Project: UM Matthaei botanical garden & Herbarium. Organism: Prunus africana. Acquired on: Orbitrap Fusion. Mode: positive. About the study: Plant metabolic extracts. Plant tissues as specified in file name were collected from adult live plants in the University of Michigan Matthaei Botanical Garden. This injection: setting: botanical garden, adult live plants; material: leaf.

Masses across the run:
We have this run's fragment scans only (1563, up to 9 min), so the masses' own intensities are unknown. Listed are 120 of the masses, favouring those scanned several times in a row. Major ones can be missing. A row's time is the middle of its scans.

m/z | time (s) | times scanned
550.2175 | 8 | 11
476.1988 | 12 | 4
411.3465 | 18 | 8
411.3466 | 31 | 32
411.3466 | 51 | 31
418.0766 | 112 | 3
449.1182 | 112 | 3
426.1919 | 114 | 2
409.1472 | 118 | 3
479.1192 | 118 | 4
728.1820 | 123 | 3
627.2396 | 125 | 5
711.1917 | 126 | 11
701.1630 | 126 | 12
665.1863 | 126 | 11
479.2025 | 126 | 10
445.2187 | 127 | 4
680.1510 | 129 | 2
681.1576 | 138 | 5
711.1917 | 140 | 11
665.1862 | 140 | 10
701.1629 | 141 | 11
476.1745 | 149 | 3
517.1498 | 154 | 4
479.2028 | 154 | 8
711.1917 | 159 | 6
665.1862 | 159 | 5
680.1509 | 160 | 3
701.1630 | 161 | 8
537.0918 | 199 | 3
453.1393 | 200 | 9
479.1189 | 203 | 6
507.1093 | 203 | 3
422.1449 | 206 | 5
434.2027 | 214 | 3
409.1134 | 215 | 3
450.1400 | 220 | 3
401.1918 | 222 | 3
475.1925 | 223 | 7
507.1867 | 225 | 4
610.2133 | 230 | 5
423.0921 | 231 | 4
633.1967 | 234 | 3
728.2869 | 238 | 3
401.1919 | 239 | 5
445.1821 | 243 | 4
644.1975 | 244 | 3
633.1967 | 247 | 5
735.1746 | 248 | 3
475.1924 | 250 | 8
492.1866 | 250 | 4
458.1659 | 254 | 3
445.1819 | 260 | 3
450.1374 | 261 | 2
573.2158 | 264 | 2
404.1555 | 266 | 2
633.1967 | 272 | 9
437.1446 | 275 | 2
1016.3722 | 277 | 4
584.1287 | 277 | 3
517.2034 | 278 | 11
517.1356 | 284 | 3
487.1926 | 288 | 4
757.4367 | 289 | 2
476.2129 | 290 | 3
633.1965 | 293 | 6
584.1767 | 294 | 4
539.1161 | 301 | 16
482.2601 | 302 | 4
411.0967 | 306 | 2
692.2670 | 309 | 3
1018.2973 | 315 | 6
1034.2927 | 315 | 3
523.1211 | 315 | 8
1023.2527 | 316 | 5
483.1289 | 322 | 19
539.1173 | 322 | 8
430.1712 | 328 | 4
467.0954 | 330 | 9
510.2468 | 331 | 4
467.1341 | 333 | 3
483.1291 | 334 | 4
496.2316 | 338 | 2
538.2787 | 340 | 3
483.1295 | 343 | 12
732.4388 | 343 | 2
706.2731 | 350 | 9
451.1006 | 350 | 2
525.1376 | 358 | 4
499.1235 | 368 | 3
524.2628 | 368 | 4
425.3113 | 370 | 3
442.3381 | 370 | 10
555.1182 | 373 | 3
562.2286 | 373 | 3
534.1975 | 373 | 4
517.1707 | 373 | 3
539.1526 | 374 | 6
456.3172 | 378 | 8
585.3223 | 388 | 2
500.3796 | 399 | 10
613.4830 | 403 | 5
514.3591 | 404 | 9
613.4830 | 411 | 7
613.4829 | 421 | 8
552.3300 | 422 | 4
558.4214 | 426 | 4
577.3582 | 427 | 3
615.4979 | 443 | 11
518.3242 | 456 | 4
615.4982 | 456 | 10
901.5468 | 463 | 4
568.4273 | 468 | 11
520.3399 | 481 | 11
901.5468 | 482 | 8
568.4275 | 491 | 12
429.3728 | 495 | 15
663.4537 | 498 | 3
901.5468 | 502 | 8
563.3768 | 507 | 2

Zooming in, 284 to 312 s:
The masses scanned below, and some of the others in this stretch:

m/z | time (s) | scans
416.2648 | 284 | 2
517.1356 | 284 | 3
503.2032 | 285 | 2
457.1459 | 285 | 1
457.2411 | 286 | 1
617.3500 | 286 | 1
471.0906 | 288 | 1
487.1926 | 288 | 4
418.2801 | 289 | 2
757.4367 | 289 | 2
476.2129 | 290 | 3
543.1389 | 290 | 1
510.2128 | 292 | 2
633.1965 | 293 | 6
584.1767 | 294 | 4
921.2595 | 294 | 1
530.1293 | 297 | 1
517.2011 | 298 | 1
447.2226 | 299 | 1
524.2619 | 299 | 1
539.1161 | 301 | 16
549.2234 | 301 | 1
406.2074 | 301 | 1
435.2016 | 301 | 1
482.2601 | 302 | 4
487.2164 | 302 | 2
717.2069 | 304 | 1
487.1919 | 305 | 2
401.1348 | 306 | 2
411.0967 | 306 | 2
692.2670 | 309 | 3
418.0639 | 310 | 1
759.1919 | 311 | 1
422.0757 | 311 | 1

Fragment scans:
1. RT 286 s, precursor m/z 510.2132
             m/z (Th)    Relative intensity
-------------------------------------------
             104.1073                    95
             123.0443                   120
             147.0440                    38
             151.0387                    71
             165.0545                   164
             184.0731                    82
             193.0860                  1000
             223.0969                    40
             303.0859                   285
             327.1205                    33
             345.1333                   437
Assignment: Best ion formula, uncertain: C28H32NO8+. A better scan would help confirm this.
Annotated peaks: 104.1073 C5H14NO+ | 123.0443 C7H7O2+ | 151.0387 C8H7O3+ | 165.0545 C9H9O3+ | 193.0860 C11H13O3+ | 223.0969 C12H15O4+ | 345.1333 C19H21O6+

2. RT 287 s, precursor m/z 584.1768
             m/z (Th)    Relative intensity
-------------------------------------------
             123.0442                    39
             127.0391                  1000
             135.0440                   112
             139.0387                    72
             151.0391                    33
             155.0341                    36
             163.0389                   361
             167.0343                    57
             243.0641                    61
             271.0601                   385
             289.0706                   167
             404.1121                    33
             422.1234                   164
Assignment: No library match. Formula: undetermined. Losses from the precursor: C6H10O5 to 422.1234. Small ions: 127.0391 C6H7O3+.

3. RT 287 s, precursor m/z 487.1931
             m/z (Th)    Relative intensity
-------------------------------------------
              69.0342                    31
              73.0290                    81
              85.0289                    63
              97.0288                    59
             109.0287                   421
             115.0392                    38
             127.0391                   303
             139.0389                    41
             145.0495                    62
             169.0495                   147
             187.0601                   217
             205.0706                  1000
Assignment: Likely formula C21H27NO11 ([M+NH4]+, ion C21H31N2O11+).
Annotated peaks: 73.0290 C3H5O2+ | 85.0289 C4H5O2+ | 97.0288 C5H5O2+ | 109.0287 C6H5O2+ | 127.0391 C6H7O3+ | 139.0389 C7H7O3+ | 145.0495 C6H9O4+ | 169.0495 C8H9O4+ | 187.0601 C8H11O5+ | 205.0706 C8H13O6+

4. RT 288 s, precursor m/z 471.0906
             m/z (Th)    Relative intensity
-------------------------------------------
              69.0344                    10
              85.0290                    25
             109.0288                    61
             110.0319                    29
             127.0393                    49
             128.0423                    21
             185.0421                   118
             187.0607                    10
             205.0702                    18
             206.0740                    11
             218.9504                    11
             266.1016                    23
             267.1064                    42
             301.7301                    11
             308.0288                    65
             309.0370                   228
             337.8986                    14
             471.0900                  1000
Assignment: Likely Kaempferol-3-O-glucoside, O=c1c(OC2OC(CO)C(O)C(O)C2O)c(-c2ccc(O)cc2)oc2cc(O)cc(O)c12 or a close isomer (C21H20O11, [M+Na]+).
Structure candidates for C21H20O11 [M+Na]+, most likely first: 0.13 Kaempferol-3-O-glucoside, O=c1c(OC2OC(CO)C(O)C(O)C2O)c(-c2ccc(O)cc2)oc2cc(O)cc(O)c12 | 0.87 other
Annotated peaks: 69.0344 C4H5O+ | 85.0290 C4H5O2+ | 109.0288 C6H5O2+ | 127.0393 C6H7O3+ | 185.0421 C6H10NaO5+ | 187.0607 C8H11O5+ | 205.0702 C8H13O6+ | 308.0288 C15H9NaO6+• | 309.0370 C15H10NaO6+ | 471.0900 C21H20NaO11+ precursor

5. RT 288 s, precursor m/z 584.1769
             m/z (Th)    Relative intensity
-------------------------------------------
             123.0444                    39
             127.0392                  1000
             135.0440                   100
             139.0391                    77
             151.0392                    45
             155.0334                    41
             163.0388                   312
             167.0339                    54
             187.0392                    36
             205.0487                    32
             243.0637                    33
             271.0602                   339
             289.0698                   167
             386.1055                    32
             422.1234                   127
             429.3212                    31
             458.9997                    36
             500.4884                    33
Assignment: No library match. Formula: undetermined. Small ions: 139.0391 C7H7O3+, 127.0392 C6H7O3+.

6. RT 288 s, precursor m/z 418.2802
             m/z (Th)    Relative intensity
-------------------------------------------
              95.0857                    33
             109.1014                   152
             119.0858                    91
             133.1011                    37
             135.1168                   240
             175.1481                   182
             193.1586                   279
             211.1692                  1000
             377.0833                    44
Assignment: Likely formula C21H36O7 ([M+NH4]+, ion C21H40NO7+).
Annotated peaks: 109.1014 C8H13+ | 119.0858 C9H11+ | 135.1168 C10H15+ | 175.1481 C13H19+ | 193.1586 C13H21O+ | 211.1692 C13H23O2+

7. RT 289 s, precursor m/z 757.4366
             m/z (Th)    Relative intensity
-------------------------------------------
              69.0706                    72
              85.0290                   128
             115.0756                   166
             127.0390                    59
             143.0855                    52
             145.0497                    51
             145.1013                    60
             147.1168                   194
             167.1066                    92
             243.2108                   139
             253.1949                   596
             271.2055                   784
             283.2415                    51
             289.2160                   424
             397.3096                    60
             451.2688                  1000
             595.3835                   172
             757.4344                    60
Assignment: Likely formula C39H64O14 ([M+H]+, ion C39H65O14+). Class: Steroids and steroid derivatives.
Annotated peaks: 69.0706 C5H9+ | 85.0290 C4H5O2+ | 115.0756 C6H11O2+ | 127.0390 C6H7O3+ | 143.0855 C11H11+ | 145.0497 C6H9O4+ | 145.1013 C11H13+ | 147.1168 C11H15+ | 167.1066 C10H15O2+ | 243.2108 C18H27+ | 253.1949 C19H25+ | 271.2055 C19H27O+ | 289.2160 C19H29O2+ | 451.2688 C25H39O7+ | 757.4344 C39H65O14+ precursor

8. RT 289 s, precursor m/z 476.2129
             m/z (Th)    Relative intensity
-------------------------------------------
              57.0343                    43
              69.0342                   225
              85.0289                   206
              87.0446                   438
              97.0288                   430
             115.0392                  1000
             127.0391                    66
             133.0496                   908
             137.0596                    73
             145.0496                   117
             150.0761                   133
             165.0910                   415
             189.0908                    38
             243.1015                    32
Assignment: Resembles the [M+NH4]+ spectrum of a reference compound (CC(C)=CCc1cc(OC2OC(COC3OCC(O)(CO)C3O)C(O)C(O)C2O)ccc1O, m/z 490.2283); the precursor differs by -CH2. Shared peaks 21, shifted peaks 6. Formula C21H30O11, [M+NH4]+. Reads as one CH2 fewer (demethylated form or lower homolog). The formula is firmer than the structure.
Annotated peaks: 57.0343 C3H5O+ | 69.0342 C4H5O+ | 85.0289 C4H5O2+ | 87.0446 C4H7O2+ | 97.0288 C5H5O2+ | 115.0392 C5H7O3+ | 127.0391 C6H7O3+ | 133.0496 C5H9O4+ | 145.0496 C6H9O4+ | 150.0761 C5H12NO4+ | 165.0910 C10H13O2+ | 189.0908 C12H13O2+ | 243.1015 C15H15O3+

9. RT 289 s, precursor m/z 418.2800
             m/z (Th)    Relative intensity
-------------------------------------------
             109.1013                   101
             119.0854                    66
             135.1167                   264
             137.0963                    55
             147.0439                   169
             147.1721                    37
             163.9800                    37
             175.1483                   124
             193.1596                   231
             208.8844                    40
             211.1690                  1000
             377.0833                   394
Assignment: Likely formula C21H36O7 ([M+NH4]+, ion C21H40NO7+).
Annotated peaks: 109.1013 C8H13+ | 119.0854 C9H11+ | 135.1167 C10H15+ | 137.0963 C9H13O+ | 147.0439 C9H7O2+ | 175.1483 C13H19+ | 193.1596 C13H21O+ | 211.1690 C13H23O2+

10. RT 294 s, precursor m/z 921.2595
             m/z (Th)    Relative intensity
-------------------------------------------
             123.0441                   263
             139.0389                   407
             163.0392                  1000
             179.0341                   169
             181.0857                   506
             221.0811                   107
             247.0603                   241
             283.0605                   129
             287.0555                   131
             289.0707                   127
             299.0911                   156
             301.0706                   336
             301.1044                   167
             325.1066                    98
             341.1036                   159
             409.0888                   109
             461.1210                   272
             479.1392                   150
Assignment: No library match. Formula: undetermined. Small ions: 139.0389 C7H7O3+, 123.0441 C7H7O2+.

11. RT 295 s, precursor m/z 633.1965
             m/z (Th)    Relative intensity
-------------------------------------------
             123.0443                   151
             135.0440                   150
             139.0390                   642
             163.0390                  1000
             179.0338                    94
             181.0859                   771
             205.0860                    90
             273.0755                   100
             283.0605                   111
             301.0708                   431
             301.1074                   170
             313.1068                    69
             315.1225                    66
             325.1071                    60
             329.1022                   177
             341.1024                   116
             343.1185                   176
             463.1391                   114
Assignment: Likely formula C34H32O12 ([M+H]+, ion C34H33O12+).
Annotated peaks: 123.0443 C7H7O2+ | 135.0440 C8H7O2+ | 139.0390 C7H7O3+ | 163.0390 C9H7O3+ | 179.0338 C9H7O4+ | 181.0859 C10H13O3+ | 205.0860 C12H13O3+ | 273.0755 C15H13O5+ | 283.0605 C16H11O5+ | 301.0708 C16H13O6+ | 301.1074 C17H17O5+ | 313.1068 C18H17O5+ | 315.1225 C18H19O5+ | 325.1071 C19H17O5+ | 329.1022 C18H17O6+ | 341.1024 C19H17O6+ | 343.1185 C19H19O6+ | 463.1391 C26H23O8+

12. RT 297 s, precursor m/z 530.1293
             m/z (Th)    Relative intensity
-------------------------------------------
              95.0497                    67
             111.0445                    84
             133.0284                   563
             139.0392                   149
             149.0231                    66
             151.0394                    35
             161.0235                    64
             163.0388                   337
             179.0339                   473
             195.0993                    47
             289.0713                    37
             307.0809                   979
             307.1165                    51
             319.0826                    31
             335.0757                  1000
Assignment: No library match. Formula: undetermined. Small ions: 139.0392 C7H7O3+, 111.0445 C6H7O2+, 95.0497 C6H7O+.

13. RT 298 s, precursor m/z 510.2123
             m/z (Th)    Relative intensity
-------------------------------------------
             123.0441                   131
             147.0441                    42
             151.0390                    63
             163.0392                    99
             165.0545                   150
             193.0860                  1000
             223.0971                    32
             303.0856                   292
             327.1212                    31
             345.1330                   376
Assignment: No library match. Formula: undetermined. Small ions: 151.0390 C8H7O3+, 123.0441 C7H7O2+.

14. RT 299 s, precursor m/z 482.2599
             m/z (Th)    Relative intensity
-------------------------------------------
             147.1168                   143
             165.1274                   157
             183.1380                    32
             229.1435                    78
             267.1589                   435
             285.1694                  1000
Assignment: Likely formula C21H36O11 ([M+NH4]+, ion C21H40NO11+).
Annotated peaks: 147.1168 C11H15+ | 165.1274 C11H17O+ | 229.1435 C12H21O4+ | 285.1694 C15H25O5+

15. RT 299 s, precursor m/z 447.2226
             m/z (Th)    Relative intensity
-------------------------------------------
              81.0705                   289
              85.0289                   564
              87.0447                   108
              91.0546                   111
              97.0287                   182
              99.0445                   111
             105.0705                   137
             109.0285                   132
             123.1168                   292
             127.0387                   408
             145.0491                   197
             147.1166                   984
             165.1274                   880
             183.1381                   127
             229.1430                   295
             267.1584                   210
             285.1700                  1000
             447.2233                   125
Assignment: Composition C21H35O10+; not identified further.
Annotated peaks: 81.0705 C6H9+ | 85.0289 C4H5O2+ | 87.0447 C4H7O2+ | 91.0546 C7H7+ | 97.0287 C5H5O2+ | 99.0445 C5H7O2+ | 105.0705 C8H9+ | 109.0285 C6H5O2+ | 123.1168 C9H15+ | 127.0387 C6H7O3+ | 145.0491 C6H9O4+ | 147.1166 C11H15+ | 165.1274 C11H17O+ | 183.1381 C11H19O2+ | 229.1430 C12H21O4+ | 285.1700 C15H25O5+ | 447.2233 C21H35O10+ precursor

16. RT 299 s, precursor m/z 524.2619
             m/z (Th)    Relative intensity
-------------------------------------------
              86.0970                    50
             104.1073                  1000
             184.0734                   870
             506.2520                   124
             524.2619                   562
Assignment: Best formula C28H39NO7 as [M+Na]+; not identified further.
Annotated peaks: 86.0970 C5H12N+ | 104.1073 C5H14NO+ | 506.2520 C28H37NNaO6+ (H2O lost) | 524.2619 C28H39NNaO7+ precursor

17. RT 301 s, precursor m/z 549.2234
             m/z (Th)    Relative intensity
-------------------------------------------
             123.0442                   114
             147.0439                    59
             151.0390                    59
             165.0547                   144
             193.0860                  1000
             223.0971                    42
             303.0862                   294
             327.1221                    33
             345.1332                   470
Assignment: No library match. Formula: undetermined. Small ions: 151.0390 C8H7O3+, 123.0442 C7H7O2+.

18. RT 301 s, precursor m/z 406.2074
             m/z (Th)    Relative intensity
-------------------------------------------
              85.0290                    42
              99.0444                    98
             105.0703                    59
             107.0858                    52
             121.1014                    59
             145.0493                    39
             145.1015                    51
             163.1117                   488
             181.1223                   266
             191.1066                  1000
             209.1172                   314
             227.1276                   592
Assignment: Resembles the [M+NH4]+ spectrum of Deoxyloganic acid (Not validated) (CC1CCC2C(C(=O)O)=COC(OC3OC(CO)C(O)C(O)C3O)C12, m/z 378.1759); the precursor differs by +C2H4. (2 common, 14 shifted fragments) That gives C18H28O9 ([M+NH4]+). The link is tentative.
Annotated peaks: 99.0444 C5H7O2+ | 105.0703 C8H9+ | 107.0858 C8H11+ | 121.1014 C9H13+ | 145.1015 C11H13+ | 163.1117 C11H15O+ | 181.1223 C11H17O2+ | 191.1066 C12H15O2+ | 209.1172 C12H17O3+ | 227.1276 C12H19O4+

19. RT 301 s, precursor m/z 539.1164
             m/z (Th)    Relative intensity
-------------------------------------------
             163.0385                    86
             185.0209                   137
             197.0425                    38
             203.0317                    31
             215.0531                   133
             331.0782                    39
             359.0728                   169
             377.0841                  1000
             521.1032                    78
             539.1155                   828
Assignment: Level 2: Isochlorogenic acid A | C25H24O12 | [M+Na]+ | O=C(C=Cc1ccc(O)c(O)c1)OC1CC(O)(C(=O)O)CC(OC(=O)C=Cc2ccc(O)c(O)c2)C1O Regioisomers cannot be ruled out by MS2.
Annotated peaks: 163.0385 C9H7O3+ caffeoyl acylium | 185.0209 C9H6NaO3+ | 197.0425 C7H10NaO5+ | 203.0317 C9H8NaO4+ | 215.0531 C7H12NaO6+ | 377.0841 C16H18NaO9+ | 539.1155 C25H24NaO12+ precursor

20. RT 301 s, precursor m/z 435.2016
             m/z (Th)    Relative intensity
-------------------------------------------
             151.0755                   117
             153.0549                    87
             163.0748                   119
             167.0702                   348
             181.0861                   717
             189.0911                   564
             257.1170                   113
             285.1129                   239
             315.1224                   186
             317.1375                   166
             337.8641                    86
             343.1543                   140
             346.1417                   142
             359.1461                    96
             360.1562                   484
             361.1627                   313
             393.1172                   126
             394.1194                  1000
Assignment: Composition C23H31O8+; not identified further.
Annotated peaks: 151.0755 C9H11O2+ | 153.0549 C8H9O3+ | 163.0748 C10H11O2+ | 167.0702 C9H11O3+ | 181.0861 C10H13O3+ | 189.0911 C12H13O2+ | 257.1170 C16H17O3+ | 285.1129 C17H17O4+ | 315.1224 C18H19O5+ | 343.1543 C20H23O5+ (C3H8O3 lost) | 346.1417 C19H22O6+•

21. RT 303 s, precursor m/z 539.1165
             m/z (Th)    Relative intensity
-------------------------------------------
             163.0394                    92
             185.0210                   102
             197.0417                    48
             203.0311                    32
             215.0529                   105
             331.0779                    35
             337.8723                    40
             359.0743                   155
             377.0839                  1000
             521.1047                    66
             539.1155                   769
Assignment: [M+Na]+, C25H24O12, O=C(C=Cc1ccc(O)c(O)c1)OC1CC(O)(C(=O)O)CC(OC(=O)C=Cc2ccc(O)c(O)c2)C1O, Isochlorogenic acid A [level 2] A positional isomer or stereoisomer could give the same spectrum.
Annotated peaks: 163.0394 C9H7O3+ caffeoyl acylium | 185.0210 C9H6NaO3+ | 197.0417 C7H10NaO5+ | 203.0311 C9H8NaO4+ | 215.0529 C7H12NaO6+ | 359.0743 C16H16NaO8+ | 539.1155 C25H24NaO12+ precursor

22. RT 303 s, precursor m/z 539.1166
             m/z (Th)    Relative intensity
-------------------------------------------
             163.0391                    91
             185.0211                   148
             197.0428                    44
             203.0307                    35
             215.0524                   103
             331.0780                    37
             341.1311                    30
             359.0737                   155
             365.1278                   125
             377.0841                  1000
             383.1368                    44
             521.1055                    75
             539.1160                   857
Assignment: [M+Na]+, C25H24O12, Oc1cc(C=CC(=O)OC2CC(O)(C(=O)O)CC(OC(=O)C=Cc3ccc(O)c(O)c3)C2O)ccc1O, Isochlorogenic acid A [level 2] Isomers are not excluded.
Annotated peaks: 163.0391 C9H7O3+ caffeoyl acylium | 185.0211 C9H6NaO3+ | 197.0428 C7H10NaO5+ | 215.0524 C7H12NaO6+ | 359.0737 C16H16NaO8+ | 377.0841 C16H18NaO9+ | 521.1055 C25H22NaO11+ (H2O lost) | 539.1160 C25H24NaO12+ precursor

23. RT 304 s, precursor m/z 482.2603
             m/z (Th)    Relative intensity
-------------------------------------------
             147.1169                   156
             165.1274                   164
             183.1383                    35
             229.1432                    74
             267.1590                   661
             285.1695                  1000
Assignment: Likely formula C21H36O11 ([M+NH4]+, ion C21H40NO11+).
Annotated peaks: 147.1169 C11H15+ | 165.1274 C11H17O+ | 229.1432 C12H21O4+ | 285.1695 C15H25O5+

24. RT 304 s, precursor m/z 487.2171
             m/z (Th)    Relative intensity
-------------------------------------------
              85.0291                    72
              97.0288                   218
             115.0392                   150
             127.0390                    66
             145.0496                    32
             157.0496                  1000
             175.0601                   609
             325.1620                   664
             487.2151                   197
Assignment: Appears at about the same time as scan 14, and the two masses fit one molecule, C21H36O11, as [M+NH4]+ there and [M+Na]+ here. The ion is then C21H36NaO11+.
Annotated peaks: 85.0291 C4H5O2+ | 97.0288 C5H5O2+ | 115.0392 C5H7O3+ | 127.0390 C6H7O3+ | 157.0496 C7H9O4+ | 175.0601 C7H11O5+ | 325.1620 C15H26NaO6+ | 487.2151 C21H36NaO11+ precursor

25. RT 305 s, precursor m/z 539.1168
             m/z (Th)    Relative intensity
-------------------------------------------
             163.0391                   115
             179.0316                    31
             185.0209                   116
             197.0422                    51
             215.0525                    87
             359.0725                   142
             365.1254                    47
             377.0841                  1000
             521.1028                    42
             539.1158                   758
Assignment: [M+Na]+, C25H24O12, O=C(C=Cc1ccc(O)c(O)c1)OC1CC(O)(C(=O)O)CC(OC(=O)C=Cc2ccc(O)c(O)c2)C1O, Isochlorogenic acid A [level 2].
Annotated peaks: 163.0391 C9H7O3+ caffeoyl acylium | 179.0316 C7H8NaO4+ | 185.0209 C9H6NaO3+ | 197.0422 C7H10NaO5+ | 215.0525 C7H12NaO6+ | 377.0841 C16H18NaO9+ | 539.1158 C25H24NaO12+ precursor

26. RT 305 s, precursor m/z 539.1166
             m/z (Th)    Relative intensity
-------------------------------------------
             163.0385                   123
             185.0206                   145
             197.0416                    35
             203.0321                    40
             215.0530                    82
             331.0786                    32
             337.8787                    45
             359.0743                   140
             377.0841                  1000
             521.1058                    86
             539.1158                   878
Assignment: Putatively Isochlorogenic acid A (C25H24O12, [M+Na]+): O=C(C=Cc1ccc(O)c(O)c1)OC1CC(O)(C(=O)O)CC(OC(=O)C=Cc2ccc(O)c(O)c2)C1O.
Annotated peaks: 163.0385 C9H7O3+ caffeoyl acylium | 185.0206 C9H6NaO3+ | 197.0416 C7H10NaO5+ | 203.0321 C9H8NaO4+ | 215.0530 C7H12NaO6+ | 331.0786 C15H16NaO7+ | 359.0743 C16H16NaO8+ | 377.0841 C16H18NaO9+ | 521.1058 C25H22NaO11+ (H2O lost) | 539.1158 C25H24NaO12+ precursor

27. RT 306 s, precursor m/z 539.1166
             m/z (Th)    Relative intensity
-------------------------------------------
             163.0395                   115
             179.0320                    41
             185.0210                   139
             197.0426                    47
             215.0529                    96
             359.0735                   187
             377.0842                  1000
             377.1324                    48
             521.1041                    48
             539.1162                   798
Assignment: [M+Na]+ of Isochlorogenic acid A (C25H24O12); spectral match. O=C(C=Cc1ccc(O)c(O)c1)OC1CC(O)(C(=O)O)CC(OC(=O)C=Cc2ccc(O)c(O)c2)C1O A positional isomer or stereoisomer could give the same spectrum.
Annotated peaks: 163.0395 C9H7O3+ caffeoyl acylium | 179.0320 C7H8NaO4+ | 185.0210 C9H6NaO3+ | 197.0426 C7H10NaO5+ | 215.0529 C7H12NaO6+ | 359.0735 C16H16NaO8+ | 377.0842 C16H18NaO9+ | 539.1162 C25H24NaO12+ precursor

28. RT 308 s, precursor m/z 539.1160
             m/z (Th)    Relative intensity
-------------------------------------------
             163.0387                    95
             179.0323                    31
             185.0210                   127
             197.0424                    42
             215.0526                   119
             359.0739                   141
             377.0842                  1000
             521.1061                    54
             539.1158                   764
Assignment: Isochlorogenic acid A, C25H24O12, [M+Na]+, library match (level 2). SMILES O=C(C=Cc1ccc(O)c(O)c1)OC1CC(O)(C(=O)O)CC(OC(=O)C=Cc2ccc(O)c(O)c2)C1O Stereochemistry is not determined.
Annotated peaks: 163.0387 C9H7O3+ caffeoyl acylium | 179.0323 C7H8NaO4+ | 185.0210 C9H6NaO3+ | 197.0424 C7H10NaO5+ | 215.0526 C7H12NaO6+ | 359.0739 C16H16NaO8+ | 377.0842 C16H18NaO9+ | 521.1061 C25H22NaO11+ (H2O lost) | 539.1158 C25H24NaO12+ precursor

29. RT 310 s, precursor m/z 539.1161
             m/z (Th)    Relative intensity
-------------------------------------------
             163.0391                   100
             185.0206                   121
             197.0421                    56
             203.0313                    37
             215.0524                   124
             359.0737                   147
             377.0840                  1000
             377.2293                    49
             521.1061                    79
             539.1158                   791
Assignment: Level 2: Isochlorogenic acid A | C25H24O12 | [M+Na]+ | O=C(C=Cc1ccc(O)c(O)c1)OC1CC(O)(C(=O)O)CC(OC(=O)C=Cc2ccc(O)c(O)c2)C1O Isomers are not excluded.
Annotated peaks: 163.0391 C9H7O3+ caffeoyl acylium | 185.0206 C9H6NaO3+ | 197.0421 C7H10NaO5+ | 203.0313 C9H8NaO4+ | 215.0524 C7H12NaO6+ | 359.0737 C16H16NaO8+ | 377.0840 C16H18NaO9+ | 521.1061 C25H22NaO11+ (H2O lost) | 539.1158 C25H24NaO12+ precursor

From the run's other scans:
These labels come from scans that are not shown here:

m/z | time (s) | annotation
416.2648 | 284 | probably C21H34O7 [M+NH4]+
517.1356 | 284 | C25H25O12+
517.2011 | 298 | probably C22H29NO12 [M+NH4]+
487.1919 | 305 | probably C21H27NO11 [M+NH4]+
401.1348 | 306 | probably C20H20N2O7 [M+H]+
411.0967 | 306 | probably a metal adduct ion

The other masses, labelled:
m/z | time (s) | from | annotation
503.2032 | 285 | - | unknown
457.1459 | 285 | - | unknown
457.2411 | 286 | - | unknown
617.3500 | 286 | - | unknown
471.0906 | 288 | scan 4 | likely Kaempferol-3-O-glucoside or an isomer, C21H20O11 [M+Na]+
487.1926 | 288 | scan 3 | probably C21H27NO11 [M+NH4]+
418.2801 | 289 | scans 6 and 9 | probably C21H36O7 [M+NH4]+
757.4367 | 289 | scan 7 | probably C39H64O14 [M+H]+
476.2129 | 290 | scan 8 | probably C21H30O11 [M+NH4]+
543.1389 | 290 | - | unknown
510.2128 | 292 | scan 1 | tentatively C28H32NO8+
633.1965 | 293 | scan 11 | probably C34H32O12 [M+H]+
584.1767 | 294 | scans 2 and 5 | unknown
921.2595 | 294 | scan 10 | unknown
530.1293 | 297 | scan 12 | unknown
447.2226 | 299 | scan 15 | C21H35O10+
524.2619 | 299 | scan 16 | probably C28H39NO7 [M+Na]+
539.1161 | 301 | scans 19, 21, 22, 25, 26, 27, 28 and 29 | putatively Isochlorogenic acid A, C25H24O12 [M+Na]+
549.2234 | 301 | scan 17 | unknown
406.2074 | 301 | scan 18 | probably C18H28O9 [M+NH4]+
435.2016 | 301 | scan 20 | C23H31O8+
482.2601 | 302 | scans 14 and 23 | probably C21H36O11 [M+NH4]+
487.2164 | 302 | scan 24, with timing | probably [M+Na]+ of the molecule that gives 482.2601 (C21H36O11)
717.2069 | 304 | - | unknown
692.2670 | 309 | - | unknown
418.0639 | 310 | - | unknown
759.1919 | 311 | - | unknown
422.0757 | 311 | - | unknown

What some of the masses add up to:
- At 302 s, 2 masses probably come from one molecule, C21H36O11: 482.2601 [M+NH4]+ and 487.2164 [M+Na]+.